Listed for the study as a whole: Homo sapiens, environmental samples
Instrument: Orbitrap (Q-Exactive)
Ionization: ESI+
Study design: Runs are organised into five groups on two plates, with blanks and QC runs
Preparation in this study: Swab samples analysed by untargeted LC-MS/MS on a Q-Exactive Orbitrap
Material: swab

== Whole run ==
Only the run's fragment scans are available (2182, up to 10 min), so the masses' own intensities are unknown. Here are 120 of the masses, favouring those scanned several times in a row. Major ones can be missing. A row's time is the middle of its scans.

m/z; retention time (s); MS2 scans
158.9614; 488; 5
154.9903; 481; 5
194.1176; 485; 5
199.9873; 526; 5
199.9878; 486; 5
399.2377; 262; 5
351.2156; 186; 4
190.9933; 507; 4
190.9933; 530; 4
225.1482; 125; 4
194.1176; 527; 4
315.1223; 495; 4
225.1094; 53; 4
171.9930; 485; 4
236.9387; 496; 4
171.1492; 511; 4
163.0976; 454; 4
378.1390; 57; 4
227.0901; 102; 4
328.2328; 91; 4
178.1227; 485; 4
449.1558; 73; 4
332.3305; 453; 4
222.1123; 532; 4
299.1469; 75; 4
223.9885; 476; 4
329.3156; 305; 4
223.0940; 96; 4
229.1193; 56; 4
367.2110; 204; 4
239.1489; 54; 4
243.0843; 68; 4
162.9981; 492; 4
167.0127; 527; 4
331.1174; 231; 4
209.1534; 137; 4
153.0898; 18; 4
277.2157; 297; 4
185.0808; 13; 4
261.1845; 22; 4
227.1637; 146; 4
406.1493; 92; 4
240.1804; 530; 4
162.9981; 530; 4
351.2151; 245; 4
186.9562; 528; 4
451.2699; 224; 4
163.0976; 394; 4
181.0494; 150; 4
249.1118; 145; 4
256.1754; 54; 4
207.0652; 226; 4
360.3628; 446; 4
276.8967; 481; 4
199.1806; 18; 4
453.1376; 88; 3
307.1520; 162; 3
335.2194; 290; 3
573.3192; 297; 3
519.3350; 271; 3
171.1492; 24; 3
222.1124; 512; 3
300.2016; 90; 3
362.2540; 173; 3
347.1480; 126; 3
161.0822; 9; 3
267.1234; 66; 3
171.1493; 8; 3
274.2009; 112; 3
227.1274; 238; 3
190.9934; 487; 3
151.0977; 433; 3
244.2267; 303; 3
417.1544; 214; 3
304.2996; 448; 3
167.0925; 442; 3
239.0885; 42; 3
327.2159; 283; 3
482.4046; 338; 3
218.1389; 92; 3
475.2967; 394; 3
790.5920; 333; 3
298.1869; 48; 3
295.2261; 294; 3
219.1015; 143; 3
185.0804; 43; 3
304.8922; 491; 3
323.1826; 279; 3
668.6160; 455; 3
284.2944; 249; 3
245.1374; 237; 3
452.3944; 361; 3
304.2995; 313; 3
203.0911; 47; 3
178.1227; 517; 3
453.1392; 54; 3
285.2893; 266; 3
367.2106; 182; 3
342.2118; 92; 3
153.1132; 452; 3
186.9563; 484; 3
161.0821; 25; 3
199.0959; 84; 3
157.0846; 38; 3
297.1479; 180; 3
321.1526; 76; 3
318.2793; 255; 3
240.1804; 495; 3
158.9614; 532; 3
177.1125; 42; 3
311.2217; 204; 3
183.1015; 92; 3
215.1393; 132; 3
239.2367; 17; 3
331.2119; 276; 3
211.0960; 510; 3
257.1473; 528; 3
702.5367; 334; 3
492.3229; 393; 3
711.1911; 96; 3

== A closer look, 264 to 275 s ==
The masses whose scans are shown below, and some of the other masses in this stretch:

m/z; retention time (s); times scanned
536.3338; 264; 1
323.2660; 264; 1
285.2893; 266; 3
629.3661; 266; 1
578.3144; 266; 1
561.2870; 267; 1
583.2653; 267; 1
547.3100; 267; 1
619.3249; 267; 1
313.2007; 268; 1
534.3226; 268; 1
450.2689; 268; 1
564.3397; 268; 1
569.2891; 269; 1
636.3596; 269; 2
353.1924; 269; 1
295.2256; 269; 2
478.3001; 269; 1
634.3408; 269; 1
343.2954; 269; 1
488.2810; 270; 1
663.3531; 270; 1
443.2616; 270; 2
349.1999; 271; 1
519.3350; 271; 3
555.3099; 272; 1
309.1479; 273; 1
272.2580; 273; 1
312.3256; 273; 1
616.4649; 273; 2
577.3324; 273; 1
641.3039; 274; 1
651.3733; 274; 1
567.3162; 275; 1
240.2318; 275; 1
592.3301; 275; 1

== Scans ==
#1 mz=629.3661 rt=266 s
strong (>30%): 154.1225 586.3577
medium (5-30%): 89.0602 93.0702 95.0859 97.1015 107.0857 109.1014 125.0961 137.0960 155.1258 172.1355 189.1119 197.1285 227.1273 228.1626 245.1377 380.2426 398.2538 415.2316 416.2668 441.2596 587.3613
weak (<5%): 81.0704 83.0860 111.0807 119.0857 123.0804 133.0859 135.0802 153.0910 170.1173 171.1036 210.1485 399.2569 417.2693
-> C31H53N2O11+; most likely C31H52N2O11 as [M+H]+. No structure assigned. Estimated probability 0.80.
Assigned peaks:
  81.0704 = C6H9+
  83.0860 = C6H11+
  89.0602 = C4H9O2+
  93.0702 = C7H9+
  95.0859 = C7H11+
  97.1015 = C7H13+
  107.0857 = C8H11+
  109.1014 = C8H13+
  119.0857 = C9H11+
  133.0859 = C6H13O3+
  135.0802 = C9H11O+
  137.0960 = C9H13O+
  153.0910 = C9H13O2+
  154.1225 = C9H16NO+
  170.1173 = C9H16NO2+
  189.1119 = C9H17O4+
  197.1285 = C10H17N2O2+
  210.1485 = C12H20NO2+
  227.1273 = C12H19O4+
  228.1626 = C15H20N2+•
  245.1377 = C12H21O5+
  380.2426 = C21H34NO5+
  398.2538 = C21H36NO6+
  415.2316 = C21H35O8+
  416.2668 = C24H36N2O4+•
  441.2596 = C22H37N2O7+
  586.3577 = C30H52NO10+ loss of HNCO

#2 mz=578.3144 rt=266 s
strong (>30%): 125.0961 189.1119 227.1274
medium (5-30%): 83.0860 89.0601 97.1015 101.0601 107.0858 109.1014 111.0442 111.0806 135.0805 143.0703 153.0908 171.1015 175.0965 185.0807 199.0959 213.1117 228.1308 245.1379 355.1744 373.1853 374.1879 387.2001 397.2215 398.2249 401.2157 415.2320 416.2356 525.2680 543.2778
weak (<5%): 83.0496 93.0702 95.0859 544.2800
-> Ion formula probably C27H48NO12+.
Assigned peaks:
  83.0496 = C5H7O+
  83.0860 = C6H11+
  89.0601 = C4H9O2+
  93.0702 = C7H9+
  95.0859 = C7H11+
  97.1015 = C7H13+
  101.0601 = C5H9O2+
  107.0858 = C8H11+
  109.1014 = C8H13+
  111.0442 = C6H7O2+
  111.0806 = C7H11O+
  135.0805 = C9H11O+
  143.0703 = C7H11O3+
  153.0908 = C9H13O2+
  171.1015 = C9H15O3+
  175.0965 = C8H15O4+
  185.0807 = C9H13O4+
  189.1119 = C9H17O4+
  199.0959 = C10H15O4+
  213.1117 = C11H17O4+
  227.1274 = C12H19O4+
  245.1379 = C12H21O5+
  355.1744 = C18H27O7+
  373.1853 = C18H29O8+
  387.2001 = C19H31O8+
  397.2215 = C21H33O7+
  401.2157 = C20H33O8+
  415.2320 = C21H35O8+
  525.2680 = C27H41O10+ loss of 2 H2O + NH3

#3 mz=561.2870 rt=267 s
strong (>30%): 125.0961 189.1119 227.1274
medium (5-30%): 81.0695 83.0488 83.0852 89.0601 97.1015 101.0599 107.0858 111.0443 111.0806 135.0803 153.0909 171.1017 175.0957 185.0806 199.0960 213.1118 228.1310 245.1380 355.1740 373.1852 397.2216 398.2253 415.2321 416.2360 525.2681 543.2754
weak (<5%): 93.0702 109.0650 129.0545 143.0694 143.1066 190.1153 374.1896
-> Ion formula probably C27H45O12+. A better scan would help confirm this. Estimated probability 0.67.
Assigned peaks:
  81.0695 = C6H9+
  83.0488 = C5H7O+
  83.0852 = C6H11+
  89.0601 = C4H9O2+
  93.0702 = C7H9+
  97.1015 = C7H13+
  101.0599 = C5H9O2+
  107.0858 = C8H11+
  109.0650 = C7H9O+
  111.0443 = C6H7O2+
  111.0806 = C7H11O+
  129.0545 = C6H9O3+
  135.0803 = C9H11O+
  143.0694 = C7H11O3+
  143.1066 = C8H15O2+
  153.0909 = C9H13O2+
  171.1017 = C9H15O3+
  175.0957 = C8H15O4+
  185.0806 = C9H13O4+
  189.1119 = C9H17O4+
  199.0960 = C10H15O4+
  213.1118 = C11H17O4+
  227.1274 = C12H19O4+
  245.1380 = C12H21O5+
  355.1740 = C18H27O7+
  373.1852 = C18H29O8+
  397.2216 = C21H33O7+
  415.2321 = C21H35O8+
  525.2681 = C27H41O10+ loss of 2 H2O

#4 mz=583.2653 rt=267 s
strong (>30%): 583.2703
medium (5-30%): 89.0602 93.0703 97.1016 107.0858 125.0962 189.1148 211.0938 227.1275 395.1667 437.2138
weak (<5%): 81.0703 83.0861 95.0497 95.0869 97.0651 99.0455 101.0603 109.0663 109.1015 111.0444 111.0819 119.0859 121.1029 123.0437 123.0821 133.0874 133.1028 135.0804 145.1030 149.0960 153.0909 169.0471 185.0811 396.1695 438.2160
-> By mass alone: 149.0960 C10H13O+, 135.0804 C9H11O+, 119.0859 C9H11+, 111.0444 C6H7O2+, 109.1015 C8H13+, 107.0858 C8H11+, 101.0603 C5H9O2+, 97.1016 C7H13+, 97.0651 C6H9O+, 95.0497 C6H7O+, 93.0703 C7H9+, 89.0602 C4H9O2+, 83.0861 C6H11+, 81.0703 C6H9+. Often a marker: 89.0602 (polyethylene glycol unit); isomers are possible.

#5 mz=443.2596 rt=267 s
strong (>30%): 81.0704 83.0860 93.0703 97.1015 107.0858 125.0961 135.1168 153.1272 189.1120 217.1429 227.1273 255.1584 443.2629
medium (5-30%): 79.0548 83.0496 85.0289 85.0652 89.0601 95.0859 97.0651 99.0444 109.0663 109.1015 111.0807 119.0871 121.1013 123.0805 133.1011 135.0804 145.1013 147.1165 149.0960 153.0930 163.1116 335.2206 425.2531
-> By mass alone: 149.0960 C10H13O+, 147.1165 C11H15+, 145.1013 C11H13+, 135.1168 C10H15+, 135.0804 C9H11O+, 133.1011 C10H13+, 121.1013 C9H13+, 111.0807 C7H11O+, 109.1015 C8H13+, 107.0858 C8H11+, 99.0444 C5H7O2+, 97.1015 C7H13+, 97.0651 C6H9O+, 95.0859 C7H11+, 93.0703 C7H9+, 89.0601 C4H9O2+, 85.0652 C5H9O+, 85.0289 C4H5O2+, 83.0860 C6H11+, 83.0496 C5H7O+, 81.0704 C6H9+, 79.0548 C6H7+. Candidate ion formulas, none certain: C18H39N2O10+ 0.11.

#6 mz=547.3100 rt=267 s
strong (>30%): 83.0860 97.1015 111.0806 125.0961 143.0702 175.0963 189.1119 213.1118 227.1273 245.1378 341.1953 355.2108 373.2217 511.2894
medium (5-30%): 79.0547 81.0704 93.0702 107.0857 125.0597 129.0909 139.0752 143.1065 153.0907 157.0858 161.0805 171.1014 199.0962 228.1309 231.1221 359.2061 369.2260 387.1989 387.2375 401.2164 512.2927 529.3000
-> Ion formula probably C27H47O11+.
Assigned peaks:
  79.0547 = C6H7+
  81.0704 = C6H9+
  83.0860 = C6H11+
  93.0702 = C7H9+
  97.1015 = C7H13+
  107.0857 = C8H11+
  111.0806 = C7H11O+
  125.0597 = C7H9O2+
  129.0909 = C7H13O2+
  139.0752 = C8H11O2+
  143.0702 = C7H11O3+
  143.1065 = C8H15O2+
  153.0907 = C9H13O2+
  157.0858 = C8H13O3+
  161.0805 = C7H13O4+
  171.1014 = C9H15O3+
  175.0963 = C8H15O4+
  189.1119 = C9H17O4+
  199.0962 = C10H15O4+
  213.1118 = C11H17O4+
  227.1273 = C12H19O4+
  231.1221 = C11H19O5+
  245.1378 = C12H21O5+
  341.1953 = C18H29O6+
  355.2108 = C19H31O6+
  359.2061 = C18H31O7+
  369.2260 = C20H33O6+
  373.2217 = C19H33O7+
  387.2375 = C20H35O7+
  401.2164 = C20H33O8+
  511.2894 = C27H43O9+ loss of 2 H2O
  529.3000 = C27H45O10+ loss of H2O

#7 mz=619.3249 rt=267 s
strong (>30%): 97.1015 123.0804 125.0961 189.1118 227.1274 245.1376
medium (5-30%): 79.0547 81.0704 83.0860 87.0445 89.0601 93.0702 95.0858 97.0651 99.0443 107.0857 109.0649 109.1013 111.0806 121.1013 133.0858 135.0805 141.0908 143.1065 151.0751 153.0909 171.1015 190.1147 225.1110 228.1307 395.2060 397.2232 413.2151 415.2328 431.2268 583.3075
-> By mass alone: 135.0805 C9H11O+, 121.1013 C9H13+, 111.0806 C7H11O+, 109.1013 C8H13+, 109.0649 C7H9O+, 107.0857 C8H11+, 99.0443 C5H7O2+, 97.1015 C7H13+, 97.0651 C6H9O+, 95.0858 C7H11+, 93.0702 C7H9+, 89.0601 C4H9O2+, 87.0445 C4H7O2+, 83.0860 C6H11+, 81.0704 C6H9+, 79.0547 C6H7+. Often a marker: 89.0601 (polyethylene glycol unit); isomers are possible.

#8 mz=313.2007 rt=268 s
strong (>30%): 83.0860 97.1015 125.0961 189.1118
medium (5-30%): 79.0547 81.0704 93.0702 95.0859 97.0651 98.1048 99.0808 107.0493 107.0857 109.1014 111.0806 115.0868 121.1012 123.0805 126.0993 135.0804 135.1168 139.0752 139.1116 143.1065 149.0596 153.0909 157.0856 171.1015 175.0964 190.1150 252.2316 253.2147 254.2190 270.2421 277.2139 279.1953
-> Ion formula probably C17H29O5+. Estimated probability 0.88.
Assigned peaks:
  79.0547 = C6H7+
  81.0704 = C6H9+
  83.0860 = C6H11+
  93.0702 = C7H9+
  95.0859 = C7H11+
  97.0651 = C6H9O+
  97.1015 = C7H13+
  99.0808 = C6H11O+
  107.0493 = C7H7O+
  107.0857 = C8H11+
  109.1014 = C8H13+
  111.0806 = C7H11O+
  121.1012 = C9H13+
  135.0804 = C9H11O+
  135.1168 = C10H15+
  139.0752 = C8H11O2+
  139.1116 = C9H15O+
  143.1065 = C8H15O2+
  149.0596 = C9H9O2+
  153.0909 = C9H13O2+
  157.0856 = C8H13O3+
  171.1015 = C9H15O3+
  175.0964 = C8H15O4+
  189.1118 = C9H17O4+

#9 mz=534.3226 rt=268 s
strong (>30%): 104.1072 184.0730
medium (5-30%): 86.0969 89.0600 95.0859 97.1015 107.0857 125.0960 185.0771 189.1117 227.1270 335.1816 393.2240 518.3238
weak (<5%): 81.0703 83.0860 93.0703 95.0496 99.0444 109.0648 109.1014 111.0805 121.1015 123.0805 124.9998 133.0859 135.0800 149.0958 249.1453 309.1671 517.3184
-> By mass alone: 107.0857 C8H11+, 104.1072 C5H14NO+, 97.1015 C7H13+, 95.0859 C7H11+, 89.0600 C4H9O2+, 86.0969 C5H12N+. Often a marker: 104.1072 (choline); isomers are possible.

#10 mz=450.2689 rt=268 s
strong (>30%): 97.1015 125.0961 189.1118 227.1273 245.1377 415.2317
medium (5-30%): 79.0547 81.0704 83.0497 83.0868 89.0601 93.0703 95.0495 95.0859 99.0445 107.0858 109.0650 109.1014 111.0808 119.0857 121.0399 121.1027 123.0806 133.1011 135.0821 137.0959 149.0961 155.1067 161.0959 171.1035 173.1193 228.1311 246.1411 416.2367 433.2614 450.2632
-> Ion formula probably C21H40NO9+.
Assigned peaks:
  79.0547 = C6H7+
  81.0704 = C6H9+
  83.0497 = C5H7O+
  89.0601 = C4H9O2+
  93.0703 = C7H9+
  95.0495 = C6H7O+
  95.0859 = C7H11+
  97.1015 = C7H13+
  99.0445 = C5H7O2+
  107.0858 = C8H11+
  109.0650 = C7H9O+
  109.1014 = C8H13+
  111.0808 = C7H11O+
  119.0857 = C9H11+
  133.1011 = C10H13+
  137.0959 = C9H13O+
  149.0961 = C10H13O+
  155.1067 = C9H15O2+
  161.0959 = C11H13O+
  173.1193 = C12H15N+•
  189.1118 = C9H17O4+
  227.1273 = C12H19O4+
  245.1377 = C12H21O5+
  415.2317 = C21H35O8+ loss of H2O + NH3

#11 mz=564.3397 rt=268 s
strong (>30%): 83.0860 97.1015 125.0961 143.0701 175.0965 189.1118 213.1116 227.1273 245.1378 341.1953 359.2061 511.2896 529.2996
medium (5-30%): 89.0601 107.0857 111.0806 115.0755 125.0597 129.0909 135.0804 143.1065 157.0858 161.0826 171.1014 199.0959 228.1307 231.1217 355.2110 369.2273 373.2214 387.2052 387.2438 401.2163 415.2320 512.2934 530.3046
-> Ion formula probably C27H50NO11+.
Assigned peaks:
  83.0860 = C6H11+
  89.0601 = C4H9O2+
  97.1015 = C7H13+
  107.0857 = C8H11+
  111.0806 = C7H11O+
  115.0755 = C6H11O2+
  125.0597 = C7H9O2+
  129.0909 = C7H13O2+
  135.0804 = C9H11O+
  143.0701 = C7H11O3+
  143.1065 = C8H15O2+
  157.0858 = C8H13O3+
  171.1014 = C9H15O3+
  175.0965 = C8H15O4+
  189.1118 = C9H17O4+
  199.0959 = C10H15O4+
  213.1116 = C11H17O4+
  227.1273 = C12H19O4+
  245.1378 = C12H21O5+
  341.1953 = C18H29O6+
  355.2110 = C19H31O6+
  359.2061 = C18H31O7+
  369.2273 = C20H33O6+
  373.2214 = C19H33O7+
  401.2163 = C20H33O8+
  415.2320 = C21H35O8+
  511.2896 = C27H43O9+ loss of 2 H2O + NH3
  529.2996 = C27H45O10+ loss of H2O + NH3

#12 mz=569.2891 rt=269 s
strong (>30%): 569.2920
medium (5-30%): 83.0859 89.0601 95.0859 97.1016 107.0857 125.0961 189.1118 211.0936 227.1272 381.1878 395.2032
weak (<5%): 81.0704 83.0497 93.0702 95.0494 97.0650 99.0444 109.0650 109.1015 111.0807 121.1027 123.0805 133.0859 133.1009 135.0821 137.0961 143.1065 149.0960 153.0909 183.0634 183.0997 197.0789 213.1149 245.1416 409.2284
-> By mass alone: 137.0961 C9H13O+, 133.1009 C10H13+, 133.0859 C6H13O3+, 111.0807 C7H11O+, 109.1015 C8H13+, 109.0650 C7H9O+, 107.0857 C8H11+, 99.0444 C5H7O2+, 97.1016 C7H13+, 97.0650 C6H9O+, 95.0859 C7H11+, 95.0494 C6H7O+, 93.0702 C7H9+, 89.0601 C4H9O2+, 83.0859 C6H11+, 83.0497 C5H7O+, 81.0704 C6H9+. Often a marker: 133.0859 (polyethylene glycol unit), 89.0601 (polyethylene glycol unit); isomers are possible.

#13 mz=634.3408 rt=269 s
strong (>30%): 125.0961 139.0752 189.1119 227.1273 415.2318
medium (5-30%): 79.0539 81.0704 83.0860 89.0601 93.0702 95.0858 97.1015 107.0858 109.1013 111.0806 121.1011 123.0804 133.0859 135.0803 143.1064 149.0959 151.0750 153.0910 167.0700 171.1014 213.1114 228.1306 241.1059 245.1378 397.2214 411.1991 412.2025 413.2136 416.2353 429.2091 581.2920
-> Ion formula probably C30H52NO13+. Estimated probability 0.69.
Assigned peaks:
  79.0539 = C6H7+
  81.0704 = C6H9+
  83.0860 = C6H11+
  89.0601 = C4H9O2+
  93.0702 = C7H9+
  95.0858 = C7H11+
  97.1015 = C7H13+
  107.0858 = C8H11+
  109.1013 = C8H13+
  111.0806 = C7H11O+
  121.1011 = C9H13+
  133.0859 = C6H13O3+
  135.0803 = C9H11O+
  139.0752 = C8H11O2+
  143.1064 = C8H15O2+
  149.0959 = C10H13O+
  151.0750 = C9H11O2+
  153.0910 = C9H13O2+
  167.0700 = C9H11O3+
  171.1014 = C9H15O3+
  189.1119 = C9H17O4+
  213.1114 = C11H17O4+
  227.1273 = C12H19O4+
  245.1378 = C12H21O5+
  397.2214 = C21H33O7+
  415.2318 = C21H35O8+

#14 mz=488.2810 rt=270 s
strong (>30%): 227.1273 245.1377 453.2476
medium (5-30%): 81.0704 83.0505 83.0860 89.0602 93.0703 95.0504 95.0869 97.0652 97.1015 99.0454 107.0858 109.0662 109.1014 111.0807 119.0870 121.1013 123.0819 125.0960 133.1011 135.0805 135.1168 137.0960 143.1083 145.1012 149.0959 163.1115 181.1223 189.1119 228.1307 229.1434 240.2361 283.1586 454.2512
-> By mass alone: 145.1012 C11H13+, 135.1168 C10H15+, 135.0805 C9H11O+, 133.1011 C10H13+, 121.1013 C9H13+, 111.0807 C7H11O+, 109.1014 C8H13+, 107.0858 C8H11+, 97.1015 C7H13+, 97.0652 C6H9O+, 93.0703 C7H9+, 89.0602 C4H9O2+, 83.0860 C6H11+, 81.0704 C6H9+.

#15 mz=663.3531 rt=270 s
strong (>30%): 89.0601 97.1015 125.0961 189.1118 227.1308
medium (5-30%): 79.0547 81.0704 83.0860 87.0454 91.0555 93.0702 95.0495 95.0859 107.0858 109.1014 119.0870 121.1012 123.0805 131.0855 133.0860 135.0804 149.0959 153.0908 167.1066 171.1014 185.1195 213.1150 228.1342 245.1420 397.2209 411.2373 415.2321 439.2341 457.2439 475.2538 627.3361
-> By mass alone: 135.0804 C9H11O+, 133.0860 C6H13O3+, 131.0855 C10H11+, 121.1012 C9H13+, 109.1014 C8H13+, 107.0858 C8H11+, 97.1015 C7H13+, 95.0859 C7H11+, 95.0495 C6H7O+, 93.0702 C7H9+, 89.0601 C4H9O2+, 83.0860 C6H11+, 81.0704 C6H9+, 79.0547 C6H7+. Often a marker: 133.0860 (polyethylene glycol unit), 89.0601 (polyethylene glycol unit); isomers are possible.

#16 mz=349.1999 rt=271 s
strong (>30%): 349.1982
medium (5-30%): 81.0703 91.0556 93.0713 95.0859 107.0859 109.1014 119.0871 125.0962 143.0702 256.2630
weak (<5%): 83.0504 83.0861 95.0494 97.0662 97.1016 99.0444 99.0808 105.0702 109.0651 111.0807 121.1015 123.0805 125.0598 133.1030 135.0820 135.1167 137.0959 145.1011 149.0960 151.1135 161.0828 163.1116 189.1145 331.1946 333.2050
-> By mass alone: 149.0960 C10H13O+, 145.1011 C11H13+, 143.0702 C7H11O3+, 135.1167 C10H15+, 125.0598 C7H9O2+, 121.1015 C9H13+, 111.0807 C7H11O+, 109.1014 C8H13+, 109.0651 C7H9O+, 107.0859 C8H11+, 105.0702 C8H9+, 99.0808 C6H11O+, 99.0444 C5H7O2+, 97.1016 C7H13+, 95.0859 C7H11+, 95.0494 C6H7O+, 83.0861 C6H11+, 81.0703 C6H9+.

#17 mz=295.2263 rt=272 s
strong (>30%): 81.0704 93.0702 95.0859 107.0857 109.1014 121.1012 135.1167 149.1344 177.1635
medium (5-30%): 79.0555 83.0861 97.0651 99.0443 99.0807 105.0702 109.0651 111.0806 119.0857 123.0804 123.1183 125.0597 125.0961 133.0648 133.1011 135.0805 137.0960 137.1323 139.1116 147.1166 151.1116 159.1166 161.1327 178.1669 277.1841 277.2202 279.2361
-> C18H31O3+; most likely C18H30O3 as [M+H]+. No structure assigned. Estimated probability 0.94.
Assigned peaks:
  81.0704 = C6H9+
  83.0861 = C6H11+
  93.0702 = C7H9+
  95.0859 = C7H11+
  97.0651 = C6H9O+
  99.0443 = C5H7O2+
  99.0807 = C6H11O+
  105.0702 = C8H9+
  107.0857 = C8H11+
  109.0651 = C7H9O+
  109.1014 = C8H13+
  111.0806 = C7H11O+
  119.0857 = C9H11+
  121.1012 = C9H13+
  125.0597 = C7H9O2+
  133.0648 = C9H9O+
  133.1011 = C10H13+
  135.0805 = C9H11O+
  135.1167 = C10H15+
  137.0960 = C9H13O+
  137.1323 = C10H17+
  139.1116 = C9H15O+
  147.1166 = C11H15+
  151.1116 = C10H15O+
  159.1166 = C12H15+
  161.1327 = C12H17+
  177.1635 = C13H21+

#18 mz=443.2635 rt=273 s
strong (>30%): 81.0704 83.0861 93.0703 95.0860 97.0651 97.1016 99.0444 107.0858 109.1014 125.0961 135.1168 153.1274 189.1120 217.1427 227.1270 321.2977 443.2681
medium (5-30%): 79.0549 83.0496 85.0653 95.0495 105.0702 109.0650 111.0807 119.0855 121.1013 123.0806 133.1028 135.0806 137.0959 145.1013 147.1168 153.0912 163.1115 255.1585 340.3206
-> Composition C23H39O8+; not identified further. Estimated probability 0.99.
Assigned peaks:
  79.0549 = C6H7+
  81.0704 = C6H9+
  83.0496 = C5H7O+
  83.0861 = C6H11+
  85.0653 = C5H9O+
  93.0703 = C7H9+
  95.0495 = C6H7O+
  95.0860 = C7H11+
  97.0651 = C6H9O+
  97.1016 = C7H13+
  99.0444 = C5H7O2+
  105.0702 = C8H9+
  107.0858 = C8H11+
  109.0650 = C7H9O+
  109.1014 = C8H13+
  111.0807 = C7H11O+
  119.0855 = C9H11+
  121.1013 = C9H13+
  135.0806 = C9H11O+
  135.1168 = C10H15+
  137.0959 = C9H13O+
  145.1013 = C11H13+
  147.1168 = C11H15+
  153.0912 = C9H13O2+
  153.1274 = C10H17O+
  163.1115 = C11H15O+
  189.1120 = C9H17O4+
  217.1427 = C11H21O4+
  227.1270 = C12H19O4+
  255.1585 = C14H23O4+
  443.2681 = C23H39O8+ (precursor)

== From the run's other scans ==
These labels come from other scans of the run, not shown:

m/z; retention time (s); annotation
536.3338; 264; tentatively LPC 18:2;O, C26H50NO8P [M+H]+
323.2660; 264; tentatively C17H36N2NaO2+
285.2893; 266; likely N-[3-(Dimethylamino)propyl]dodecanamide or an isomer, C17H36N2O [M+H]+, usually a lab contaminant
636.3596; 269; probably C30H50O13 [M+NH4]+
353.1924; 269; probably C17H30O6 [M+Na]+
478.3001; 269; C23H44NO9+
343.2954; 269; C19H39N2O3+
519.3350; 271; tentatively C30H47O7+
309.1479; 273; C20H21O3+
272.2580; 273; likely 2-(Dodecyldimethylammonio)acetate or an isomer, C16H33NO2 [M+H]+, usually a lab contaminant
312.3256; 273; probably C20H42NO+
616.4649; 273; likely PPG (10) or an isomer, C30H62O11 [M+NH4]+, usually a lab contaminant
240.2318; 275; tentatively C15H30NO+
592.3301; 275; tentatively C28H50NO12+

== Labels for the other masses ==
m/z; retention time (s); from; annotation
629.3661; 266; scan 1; probably C31H52N2O11 [M+H]+
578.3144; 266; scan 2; tentatively C27H48NO12+
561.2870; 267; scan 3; tentatively C27H45O12+
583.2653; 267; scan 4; unknown
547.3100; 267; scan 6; tentatively C27H47O11+
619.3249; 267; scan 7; unknown
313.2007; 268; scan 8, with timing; probably [M+H-H2O]+ of the molecule that gives 353.1924 (C17H30O6)
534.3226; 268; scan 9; unknown
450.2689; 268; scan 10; tentatively C21H40NO9+
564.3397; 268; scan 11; tentatively C27H50NO11+
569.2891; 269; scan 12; unknown
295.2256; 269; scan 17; probably C18H30O3 [M+H]+
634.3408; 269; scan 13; tentatively C30H52NO13+
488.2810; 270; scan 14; unknown
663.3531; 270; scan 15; unknown
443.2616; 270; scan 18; C23H39O8+
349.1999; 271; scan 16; unknown
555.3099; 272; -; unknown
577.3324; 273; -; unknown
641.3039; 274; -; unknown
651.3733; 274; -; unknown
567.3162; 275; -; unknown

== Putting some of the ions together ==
- At 269 s, 2 masses probably come from one molecule, C17H30O6: 353.1924 [M+Na]+ and 313.2007 [M+H-H2O]+.